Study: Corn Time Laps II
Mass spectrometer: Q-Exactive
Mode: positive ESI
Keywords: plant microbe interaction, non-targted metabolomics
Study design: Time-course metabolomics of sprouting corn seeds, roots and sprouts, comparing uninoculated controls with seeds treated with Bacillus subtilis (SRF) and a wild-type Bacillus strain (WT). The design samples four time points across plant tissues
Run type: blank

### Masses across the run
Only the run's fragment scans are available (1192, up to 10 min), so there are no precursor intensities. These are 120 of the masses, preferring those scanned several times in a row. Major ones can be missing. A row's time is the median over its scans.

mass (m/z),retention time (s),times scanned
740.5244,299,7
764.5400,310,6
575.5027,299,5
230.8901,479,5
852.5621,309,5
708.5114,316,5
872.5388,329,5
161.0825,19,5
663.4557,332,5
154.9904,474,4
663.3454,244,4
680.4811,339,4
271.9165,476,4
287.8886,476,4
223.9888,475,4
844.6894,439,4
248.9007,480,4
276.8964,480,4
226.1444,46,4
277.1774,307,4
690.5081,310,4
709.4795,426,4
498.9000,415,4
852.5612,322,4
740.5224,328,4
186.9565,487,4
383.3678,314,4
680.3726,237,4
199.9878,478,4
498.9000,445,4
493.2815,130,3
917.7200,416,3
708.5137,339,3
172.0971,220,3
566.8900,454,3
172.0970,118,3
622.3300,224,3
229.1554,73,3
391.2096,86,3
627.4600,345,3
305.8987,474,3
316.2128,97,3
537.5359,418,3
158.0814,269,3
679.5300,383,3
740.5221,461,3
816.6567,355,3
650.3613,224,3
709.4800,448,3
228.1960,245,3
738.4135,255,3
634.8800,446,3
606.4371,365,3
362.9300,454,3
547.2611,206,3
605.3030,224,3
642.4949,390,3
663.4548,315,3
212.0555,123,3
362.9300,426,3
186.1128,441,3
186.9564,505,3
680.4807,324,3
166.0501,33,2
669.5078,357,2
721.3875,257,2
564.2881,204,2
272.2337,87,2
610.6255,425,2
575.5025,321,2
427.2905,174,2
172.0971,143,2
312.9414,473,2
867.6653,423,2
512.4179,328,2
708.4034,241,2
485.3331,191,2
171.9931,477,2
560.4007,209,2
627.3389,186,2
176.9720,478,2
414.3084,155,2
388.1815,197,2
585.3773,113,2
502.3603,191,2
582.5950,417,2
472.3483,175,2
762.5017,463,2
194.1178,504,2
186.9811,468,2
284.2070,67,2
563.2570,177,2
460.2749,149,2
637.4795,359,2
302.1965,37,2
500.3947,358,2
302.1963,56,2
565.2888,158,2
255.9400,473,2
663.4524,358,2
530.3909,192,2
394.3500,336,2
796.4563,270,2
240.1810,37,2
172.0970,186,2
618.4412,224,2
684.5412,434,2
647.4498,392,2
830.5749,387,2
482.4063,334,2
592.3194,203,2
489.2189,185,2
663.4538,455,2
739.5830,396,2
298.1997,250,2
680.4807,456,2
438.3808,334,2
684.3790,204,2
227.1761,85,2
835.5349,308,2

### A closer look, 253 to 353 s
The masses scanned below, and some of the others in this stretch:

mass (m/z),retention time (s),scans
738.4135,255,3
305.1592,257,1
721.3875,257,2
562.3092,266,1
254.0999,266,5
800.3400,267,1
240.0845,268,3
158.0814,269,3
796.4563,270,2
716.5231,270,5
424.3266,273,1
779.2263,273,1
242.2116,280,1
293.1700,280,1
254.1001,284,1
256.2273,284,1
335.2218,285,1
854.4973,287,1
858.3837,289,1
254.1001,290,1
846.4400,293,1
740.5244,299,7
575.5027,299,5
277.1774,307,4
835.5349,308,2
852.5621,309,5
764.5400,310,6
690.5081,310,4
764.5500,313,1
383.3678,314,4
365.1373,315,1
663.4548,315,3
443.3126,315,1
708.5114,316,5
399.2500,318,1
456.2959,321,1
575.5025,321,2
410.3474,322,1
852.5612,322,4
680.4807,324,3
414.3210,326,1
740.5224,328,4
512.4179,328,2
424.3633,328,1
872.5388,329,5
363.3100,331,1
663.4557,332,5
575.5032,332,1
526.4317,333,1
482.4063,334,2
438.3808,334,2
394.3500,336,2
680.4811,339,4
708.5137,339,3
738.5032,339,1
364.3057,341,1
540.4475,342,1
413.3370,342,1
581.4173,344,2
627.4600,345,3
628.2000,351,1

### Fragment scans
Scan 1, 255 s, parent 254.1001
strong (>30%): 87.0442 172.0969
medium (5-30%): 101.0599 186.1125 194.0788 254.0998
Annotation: Tentatively 2-[acetyl(2-acetyloxyethyl)amino]ethyl acetate, CC(=O)OCCN(CCOC(C)=O)C(C)=O (C10H17NO5, [M+Na]+). (p = 0.65). Likely class: Carboxylic acids and derivatives.
Ranked candidates for C10H17NO5 [M+Na]+:
2-[acetyl(2-acetyloxyethyl)amino]ethyl acetate, CC(=O)OCCN(CCOC(C)=O)C(C)=O 65%
other 35%
Annotated peaks:
87.0442: C4H7O2+ loss of C6H10NNaO3
101.0599: C5H9O2+ loss of C5H8NNaO3
172.0969: C8H14NO3+ loss of C2H3NaO2
186.1125: C9H16NO3+ loss of CHNaO2
194.0788: C8H13NNaO3+ loss of C2H4O2
254.0998: precursor

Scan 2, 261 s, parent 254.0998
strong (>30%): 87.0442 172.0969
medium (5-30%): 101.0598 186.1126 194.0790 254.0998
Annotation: Tentatively 2-[acetyl(2-acetyloxyethyl)amino]ethyl acetate, CC(=O)OCCN(CCOC(C)=O)C(C)=O (C10H17NO5, [M+Na]+). (p = 0.65). Likely class: Carboxylic acids and derivatives.
Ranked candidates for C10H17NO5 [M+Na]+:
2-[acetyl(2-acetyloxyethyl)amino]ethyl acetate, CC(=O)OCCN(CCOC(C)=O)C(C)=O 65%
other 35%
Annotated peaks:
87.0442: C4H7O2+ loss of C6H10NNaO3
101.0598: C5H9O2+ loss of C5H8NNaO3
172.0969: C8H14NO3+ loss of C2H3NaO2
186.1126: C9H16NO3+ loss of CHNaO2
194.0790: C8H13NNaO3+ loss of C2H4O2
254.0998: precursor

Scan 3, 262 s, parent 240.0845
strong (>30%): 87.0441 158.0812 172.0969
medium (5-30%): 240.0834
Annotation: Likely formula C9H15NO5 ([M+Na]+, ion C9H15NNaO5+). (p = 0.92). Likely class: Carboxylic acids and derivatives. Another ion of the same compound would help confirm this.
Annotated peaks:
87.0441: C4H7O2+ loss of C5H8NNaO3
158.0812: C7H12NO3+ loss of C2H3NaO2
172.0969: C8H14NO3+ loss of CHNaO2
240.0834: precursor

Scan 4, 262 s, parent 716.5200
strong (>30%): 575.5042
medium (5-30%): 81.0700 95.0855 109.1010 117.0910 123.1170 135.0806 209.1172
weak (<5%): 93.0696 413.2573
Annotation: Level 3: PE 34:2 | C39H74NO8P | [M+H]+.
Annotated peaks:
81.0700: C6H9+
93.0696: C7H9+
95.0855: C7H11+
109.1010: C8H13+
117.0910: C6H13O2+
123.1170: C9H15+
135.0806: C9H11O+
209.1172: C12H17O3+
575.5042: C37H67O4+ loss of C2H8NO4P

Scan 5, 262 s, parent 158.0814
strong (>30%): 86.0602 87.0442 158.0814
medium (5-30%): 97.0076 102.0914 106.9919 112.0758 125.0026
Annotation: Ion formula probably C7H12NO3+. (p = 0.76).
Annotated peaks:
86.0602: C4H8NO+ loss of C3H4O2
87.0442: C4H7O2+ loss of C3H5NO
102.0914: C5H12NO+ loss of C2O2
112.0758: C6H10NO+ loss of CH2O2
158.0814: precursor

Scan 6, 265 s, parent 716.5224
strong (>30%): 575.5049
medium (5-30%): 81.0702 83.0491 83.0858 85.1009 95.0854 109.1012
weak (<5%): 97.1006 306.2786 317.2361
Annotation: PE 34:2, C39H74NO8P, [M+H]+; phosphatidylethanolamine by its class-specific fragments. Only the total of carbons and double bonds is known.
Annotated peaks:
81.0702: C6H9+
83.0491: C5H7O+
83.0858: C6H11+
85.1009: C6H13+
95.0854: C7H11+
109.1012: C8H13+
306.2786: C20H36NO+
575.5049: C37H67O4+ loss of C2H8NO4P

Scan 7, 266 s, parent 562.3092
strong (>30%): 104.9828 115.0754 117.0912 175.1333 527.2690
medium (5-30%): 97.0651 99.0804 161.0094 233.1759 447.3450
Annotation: Ion formula probably C24H52NO9S2+. (p = 0.68).
Annotated peaks:
97.0651: C6H9O+
99.0804: C6H11O+
115.0754: C6H11O2+
117.0912: C6H13O2+
161.0094: C6H9OS2+
175.1333: C9H19O3+
233.1759: C12H25O4+
527.2690: C24H47O8S2+ loss of H2O + NH3

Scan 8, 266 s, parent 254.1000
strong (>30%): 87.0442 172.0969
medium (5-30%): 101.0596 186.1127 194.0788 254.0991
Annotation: Tentatively 2-[acetyl(2-acetyloxyethyl)amino]ethyl acetate, CC(=O)OCCN(CCOC(C)=O)C(C)=O (C10H17NO5, [M+Na]+). (p = 0.65). Likely class: Carboxylic acids and derivatives.
Ranked candidates for C10H17NO5 [M+Na]+:
2-[acetyl(2-acetyloxyethyl)amino]ethyl acetate, CC(=O)OCCN(CCOC(C)=O)C(C)=O 65%
other 35%
Annotated peaks:
87.0442: C4H7O2+ loss of C6H10NNaO3
101.0596: C5H9O2+ loss of C5H8NNaO3
172.0969: C8H14NO3+ loss of C2H3NaO2
186.1127: C9H16NO3+ loss of CHNaO2
194.0788: C8H13NNaO3+ loss of C2H4O2
254.0991: precursor

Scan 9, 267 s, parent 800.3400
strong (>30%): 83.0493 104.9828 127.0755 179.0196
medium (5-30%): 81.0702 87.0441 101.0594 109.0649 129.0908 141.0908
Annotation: Small ions: 87.0441 C4H7O2+, 81.0702 C6H9+. No confident formula. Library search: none.

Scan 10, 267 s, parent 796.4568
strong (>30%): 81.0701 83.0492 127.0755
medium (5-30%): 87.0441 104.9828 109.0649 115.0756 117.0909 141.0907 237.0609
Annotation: Small ions: 87.0441 C4H7O2+, 81.0701 C6H9+. No confident formula. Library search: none.

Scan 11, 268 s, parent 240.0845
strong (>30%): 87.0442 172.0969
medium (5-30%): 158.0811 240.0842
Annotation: Likely formula C9H15NO5 ([M+Na]+, ion C9H15NNaO5+). (p = 0.92). Likely class: Carboxylic acids and derivatives. Another ion of the same compound would help confirm this.
Annotated peaks:
87.0442: C4H7O2+ loss of C5H8NNaO3
158.0811: C7H12NO3+ loss of C2H3NaO2
172.0969: C8H14NO3+ loss of CHNaO2
240.0842: precursor

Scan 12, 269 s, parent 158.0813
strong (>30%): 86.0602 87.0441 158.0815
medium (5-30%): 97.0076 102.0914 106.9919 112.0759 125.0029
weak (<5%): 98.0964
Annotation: Ion formula probably C7H12NO3+. (p = 0.76).
Annotated peaks:
86.0602: C4H8NO+ loss of C3H4O2
87.0441: C4H7O2+ loss of C3H5NO
102.0914: C5H12NO+ loss of C2O2
112.0759: C6H10NO+ loss of CH2O2
158.0815: precursor

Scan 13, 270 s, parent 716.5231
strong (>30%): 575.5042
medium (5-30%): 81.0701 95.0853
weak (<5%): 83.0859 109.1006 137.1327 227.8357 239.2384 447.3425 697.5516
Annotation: Level 3: PE 34:2 | C39H74NO8P | [M+H]+.
Annotated peaks:
81.0701: C6H9+
95.0853: C7H11+
109.1006: C8H13+
575.5042: C37H67O4+ loss of C2H8NO4P

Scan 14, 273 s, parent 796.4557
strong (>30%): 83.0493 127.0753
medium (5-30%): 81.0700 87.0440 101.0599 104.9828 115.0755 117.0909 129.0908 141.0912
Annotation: Small ions: 87.0440 C4H7O2+, 81.0700 C6H9+. No confident formula. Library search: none.

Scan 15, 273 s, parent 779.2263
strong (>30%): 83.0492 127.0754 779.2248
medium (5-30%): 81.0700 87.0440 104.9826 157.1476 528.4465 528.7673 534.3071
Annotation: Small ions: 87.0440 C4H7O2+, 81.0700 C6H9+. No confident formula. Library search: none.

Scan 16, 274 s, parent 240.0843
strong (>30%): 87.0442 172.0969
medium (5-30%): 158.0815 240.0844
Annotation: Likely formula C9H15NO5 ([M+Na]+, ion C9H15NNaO5+). (p = 0.92). Likely class: Carboxylic acids and derivatives. Another ion of the same compound would help confirm this.
Annotated peaks:
87.0442: C4H7O2+ loss of C5H8NNaO3
158.0815: C7H12NO3+ loss of C2H3NaO2
172.0969: C8H14NO3+ loss of CHNaO2
240.0844: precursor

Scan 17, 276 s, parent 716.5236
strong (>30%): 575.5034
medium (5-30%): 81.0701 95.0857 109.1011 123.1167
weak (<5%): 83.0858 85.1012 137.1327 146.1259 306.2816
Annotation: Lipid: PE 34:2 (C39H74NO8P, [M+H]+).
Annotated peaks:
81.0701: C6H9+
95.0857: C7H11+
109.1011: C8H13+
123.1167: C9H15+
575.5034: C37H67O4+ loss of C2H8NO4P

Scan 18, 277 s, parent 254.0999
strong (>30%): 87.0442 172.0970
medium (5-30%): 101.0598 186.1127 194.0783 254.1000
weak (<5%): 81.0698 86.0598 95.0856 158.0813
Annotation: Tentatively 2-[acetyl(2-acetyloxyethyl)amino]ethyl acetate, CC(=O)OCCN(CCOC(C)=O)C(C)=O (C10H17NO5, [M+Na]+). (p = 0.65). Likely class: Carboxylic acids and derivatives.
Ranked candidates for C10H17NO5 [M+Na]+:
2-[acetyl(2-acetyloxyethyl)amino]ethyl acetate, CC(=O)OCCN(CCOC(C)=O)C(C)=O 65%
other 35%
Annotated peaks:
81.0698: C6H9+ loss of C4H8NNaO5
86.0598: C4H8NO+ loss of C6H9NaO4
87.0442: C4H7O2+ loss of C6H10NNaO3
101.0598: C5H9O2+ loss of C5H8NNaO3
172.0970: C8H14NO3+ loss of C2H3NaO2
186.1127: C9H16NO3+ loss of CHNaO2
194.0783: C8H13NNaO3+ loss of C2H4O2
254.1000: precursor

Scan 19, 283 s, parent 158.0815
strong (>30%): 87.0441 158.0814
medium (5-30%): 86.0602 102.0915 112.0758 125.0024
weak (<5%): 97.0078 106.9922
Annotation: Ion formula probably C7H12NO3+. (p = 0.76).
Annotated peaks:
86.0602: C4H8NO+ loss of C3H4O2
87.0441: C4H7O2+ loss of C3H5NO
102.0915: C5H12NO+ loss of C2O2
112.0758: C6H10NO+ loss of CH2O2
158.0814: precursor

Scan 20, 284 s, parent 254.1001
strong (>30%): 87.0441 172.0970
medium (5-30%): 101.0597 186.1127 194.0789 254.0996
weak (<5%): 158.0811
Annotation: Tentatively 2-[acetyl(2-acetyloxyethyl)amino]ethyl acetate, CC(=O)OCCN(CCOC(C)=O)C(C)=O (C10H17NO5, [M+Na]+). (p = 0.65). Likely class: Carboxylic acids and derivatives.
Ranked candidates for C10H17NO5 [M+Na]+:
2-[acetyl(2-acetyloxyethyl)amino]ethyl acetate, CC(=O)OCCN(CCOC(C)=O)C(C)=O 65%
other 35%
Annotated peaks:
87.0441: C4H7O2+ loss of C6H10NNaO3
101.0597: C5H9O2+ loss of C5H8NNaO3
172.0970: C8H14NO3+ loss of C2H3NaO2
186.1127: C9H16NO3+ loss of CHNaO2
194.0789: C8H13NNaO3+ loss of C2H4O2
254.0996: precursor

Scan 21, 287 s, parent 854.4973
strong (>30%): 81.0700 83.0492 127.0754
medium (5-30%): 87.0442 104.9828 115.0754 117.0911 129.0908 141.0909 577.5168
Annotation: Small ions: 87.0442 C4H7O2+, 81.0700 C6H9+. No confident formula. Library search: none.

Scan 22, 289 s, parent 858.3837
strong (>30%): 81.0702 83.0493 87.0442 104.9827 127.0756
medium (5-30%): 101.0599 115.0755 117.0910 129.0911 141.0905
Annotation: Small ions: 87.0442 C4H7O2+, 81.0702 C6H9+. No confident formula. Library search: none.

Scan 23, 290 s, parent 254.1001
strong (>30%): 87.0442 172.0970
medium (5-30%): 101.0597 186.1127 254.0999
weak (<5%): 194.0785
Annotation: Tentatively 2-[acetyl(2-acetyloxyethyl)amino]ethyl acetate, CC(=O)OCCN(CCOC(C)=O)C(C)=O (C10H17NO5, [M+Na]+). (p = 0.65). Likely class: Carboxylic acids and derivatives.
Ranked candidates for C10H17NO5 [M+Na]+:
2-[acetyl(2-acetyloxyethyl)amino]ethyl acetate, CC(=O)OCCN(CCOC(C)=O)C(C)=O 65%
other 35%
Annotated peaks:
87.0442: C4H7O2+ loss of C6H10NNaO3
101.0597: C5H9O2+ loss of C5H8NNaO3
172.0970: C8H14NO3+ loss of C2H3NaO2
186.1127: C9H16NO3+ loss of CHNaO2
194.0785: C8H13NNaO3+ loss of C2H4O2
254.0999: precursor

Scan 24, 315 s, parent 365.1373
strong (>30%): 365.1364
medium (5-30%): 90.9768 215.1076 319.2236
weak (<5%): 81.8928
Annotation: Ion formula probably C20H22NaO5+. Another ion of the same compound would help confirm this.

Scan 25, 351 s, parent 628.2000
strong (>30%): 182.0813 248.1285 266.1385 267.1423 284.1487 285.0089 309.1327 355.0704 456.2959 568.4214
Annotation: Reads as siloxane background ion. This scan alone may not settle the call. (p = 0.93)

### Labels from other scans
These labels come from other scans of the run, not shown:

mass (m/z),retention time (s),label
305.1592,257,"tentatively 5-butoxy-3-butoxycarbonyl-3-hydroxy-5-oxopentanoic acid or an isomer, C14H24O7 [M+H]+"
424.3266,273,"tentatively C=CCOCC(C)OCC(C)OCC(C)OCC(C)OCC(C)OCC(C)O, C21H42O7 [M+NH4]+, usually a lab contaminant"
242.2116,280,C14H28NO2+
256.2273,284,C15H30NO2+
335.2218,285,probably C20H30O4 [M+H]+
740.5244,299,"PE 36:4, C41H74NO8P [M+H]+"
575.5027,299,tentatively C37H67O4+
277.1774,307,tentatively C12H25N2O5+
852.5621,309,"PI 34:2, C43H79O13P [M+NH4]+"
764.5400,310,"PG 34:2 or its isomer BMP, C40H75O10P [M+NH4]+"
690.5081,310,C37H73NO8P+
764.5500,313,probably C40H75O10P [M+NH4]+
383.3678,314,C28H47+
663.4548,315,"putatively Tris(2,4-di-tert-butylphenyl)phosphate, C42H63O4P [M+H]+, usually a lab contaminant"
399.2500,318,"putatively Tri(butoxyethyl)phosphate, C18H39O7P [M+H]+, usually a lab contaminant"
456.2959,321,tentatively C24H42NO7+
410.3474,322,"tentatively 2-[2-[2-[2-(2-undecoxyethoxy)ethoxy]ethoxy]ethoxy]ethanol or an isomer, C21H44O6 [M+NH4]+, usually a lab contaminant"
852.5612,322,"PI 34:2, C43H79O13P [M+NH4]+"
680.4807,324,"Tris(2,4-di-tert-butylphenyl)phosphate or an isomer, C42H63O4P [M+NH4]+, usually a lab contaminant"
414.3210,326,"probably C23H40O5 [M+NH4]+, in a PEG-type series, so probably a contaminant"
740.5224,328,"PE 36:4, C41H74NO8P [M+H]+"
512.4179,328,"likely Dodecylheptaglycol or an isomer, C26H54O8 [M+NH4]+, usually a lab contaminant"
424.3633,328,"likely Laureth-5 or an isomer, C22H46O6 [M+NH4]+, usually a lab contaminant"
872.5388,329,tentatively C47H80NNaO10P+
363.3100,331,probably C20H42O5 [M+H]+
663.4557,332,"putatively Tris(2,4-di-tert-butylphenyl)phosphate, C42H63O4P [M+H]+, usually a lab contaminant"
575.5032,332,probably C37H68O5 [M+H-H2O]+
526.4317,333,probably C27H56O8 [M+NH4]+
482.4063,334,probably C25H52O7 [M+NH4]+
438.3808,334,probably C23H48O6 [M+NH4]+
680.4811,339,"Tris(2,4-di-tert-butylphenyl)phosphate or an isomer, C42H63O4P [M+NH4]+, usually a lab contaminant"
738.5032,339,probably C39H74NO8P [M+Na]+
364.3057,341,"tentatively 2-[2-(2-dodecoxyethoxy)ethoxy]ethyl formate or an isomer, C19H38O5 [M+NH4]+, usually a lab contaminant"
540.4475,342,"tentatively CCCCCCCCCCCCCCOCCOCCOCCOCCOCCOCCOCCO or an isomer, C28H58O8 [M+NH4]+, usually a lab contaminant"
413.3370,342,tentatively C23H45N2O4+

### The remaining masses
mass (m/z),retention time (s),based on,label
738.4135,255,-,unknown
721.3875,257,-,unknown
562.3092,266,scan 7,tentatively C24H52NO9S2+
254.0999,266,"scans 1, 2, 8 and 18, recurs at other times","tentatively 2-[acetyl(2-acetyloxyethyl)amino]ethyl acetate, C10H17NO5 [M+Na]+, usually a lab contaminant (perhaps background, or a peak's tail)"
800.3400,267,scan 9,unknown
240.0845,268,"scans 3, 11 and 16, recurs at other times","probably C9H15NO5 [M+Na]+ (perhaps background, or a peak's tail)"
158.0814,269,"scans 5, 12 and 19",tentatively C7H12NO3+
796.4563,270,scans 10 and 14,unknown
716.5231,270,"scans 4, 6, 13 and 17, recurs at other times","PE 34:2, C39H74NO8P [M+H]+ (perhaps background, or a peak's tail)"
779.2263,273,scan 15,unknown
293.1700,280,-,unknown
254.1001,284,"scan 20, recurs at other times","tentatively 2-[acetyl(2-acetyloxyethyl)amino]ethyl acetate, C10H17NO5 [M+Na]+, usually a lab contaminant (perhaps background, or a peak's tail)"
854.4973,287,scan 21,unknown
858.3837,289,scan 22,unknown
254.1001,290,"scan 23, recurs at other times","tentatively 2-[acetyl(2-acetyloxyethyl)amino]ethyl acetate, C10H17NO5 [M+Na]+, usually a lab contaminant (perhaps background, or a peak's tail)"
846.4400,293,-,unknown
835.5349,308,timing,probably [M+H]+ of the molecule that gives 852.5621 (PI 34:2)
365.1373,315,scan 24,tentatively C20H22NaO5+
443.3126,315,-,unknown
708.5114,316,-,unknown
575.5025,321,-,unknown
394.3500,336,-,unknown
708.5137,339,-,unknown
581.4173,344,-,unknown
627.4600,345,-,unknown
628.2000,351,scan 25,probably a siloxane background ion

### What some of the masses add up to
- At 309 s, 2 masses probably come from one molecule, PI 34:2 (C43H79O13P): 852.5621 [M+NH4]+ and 835.5349 [M+H]+.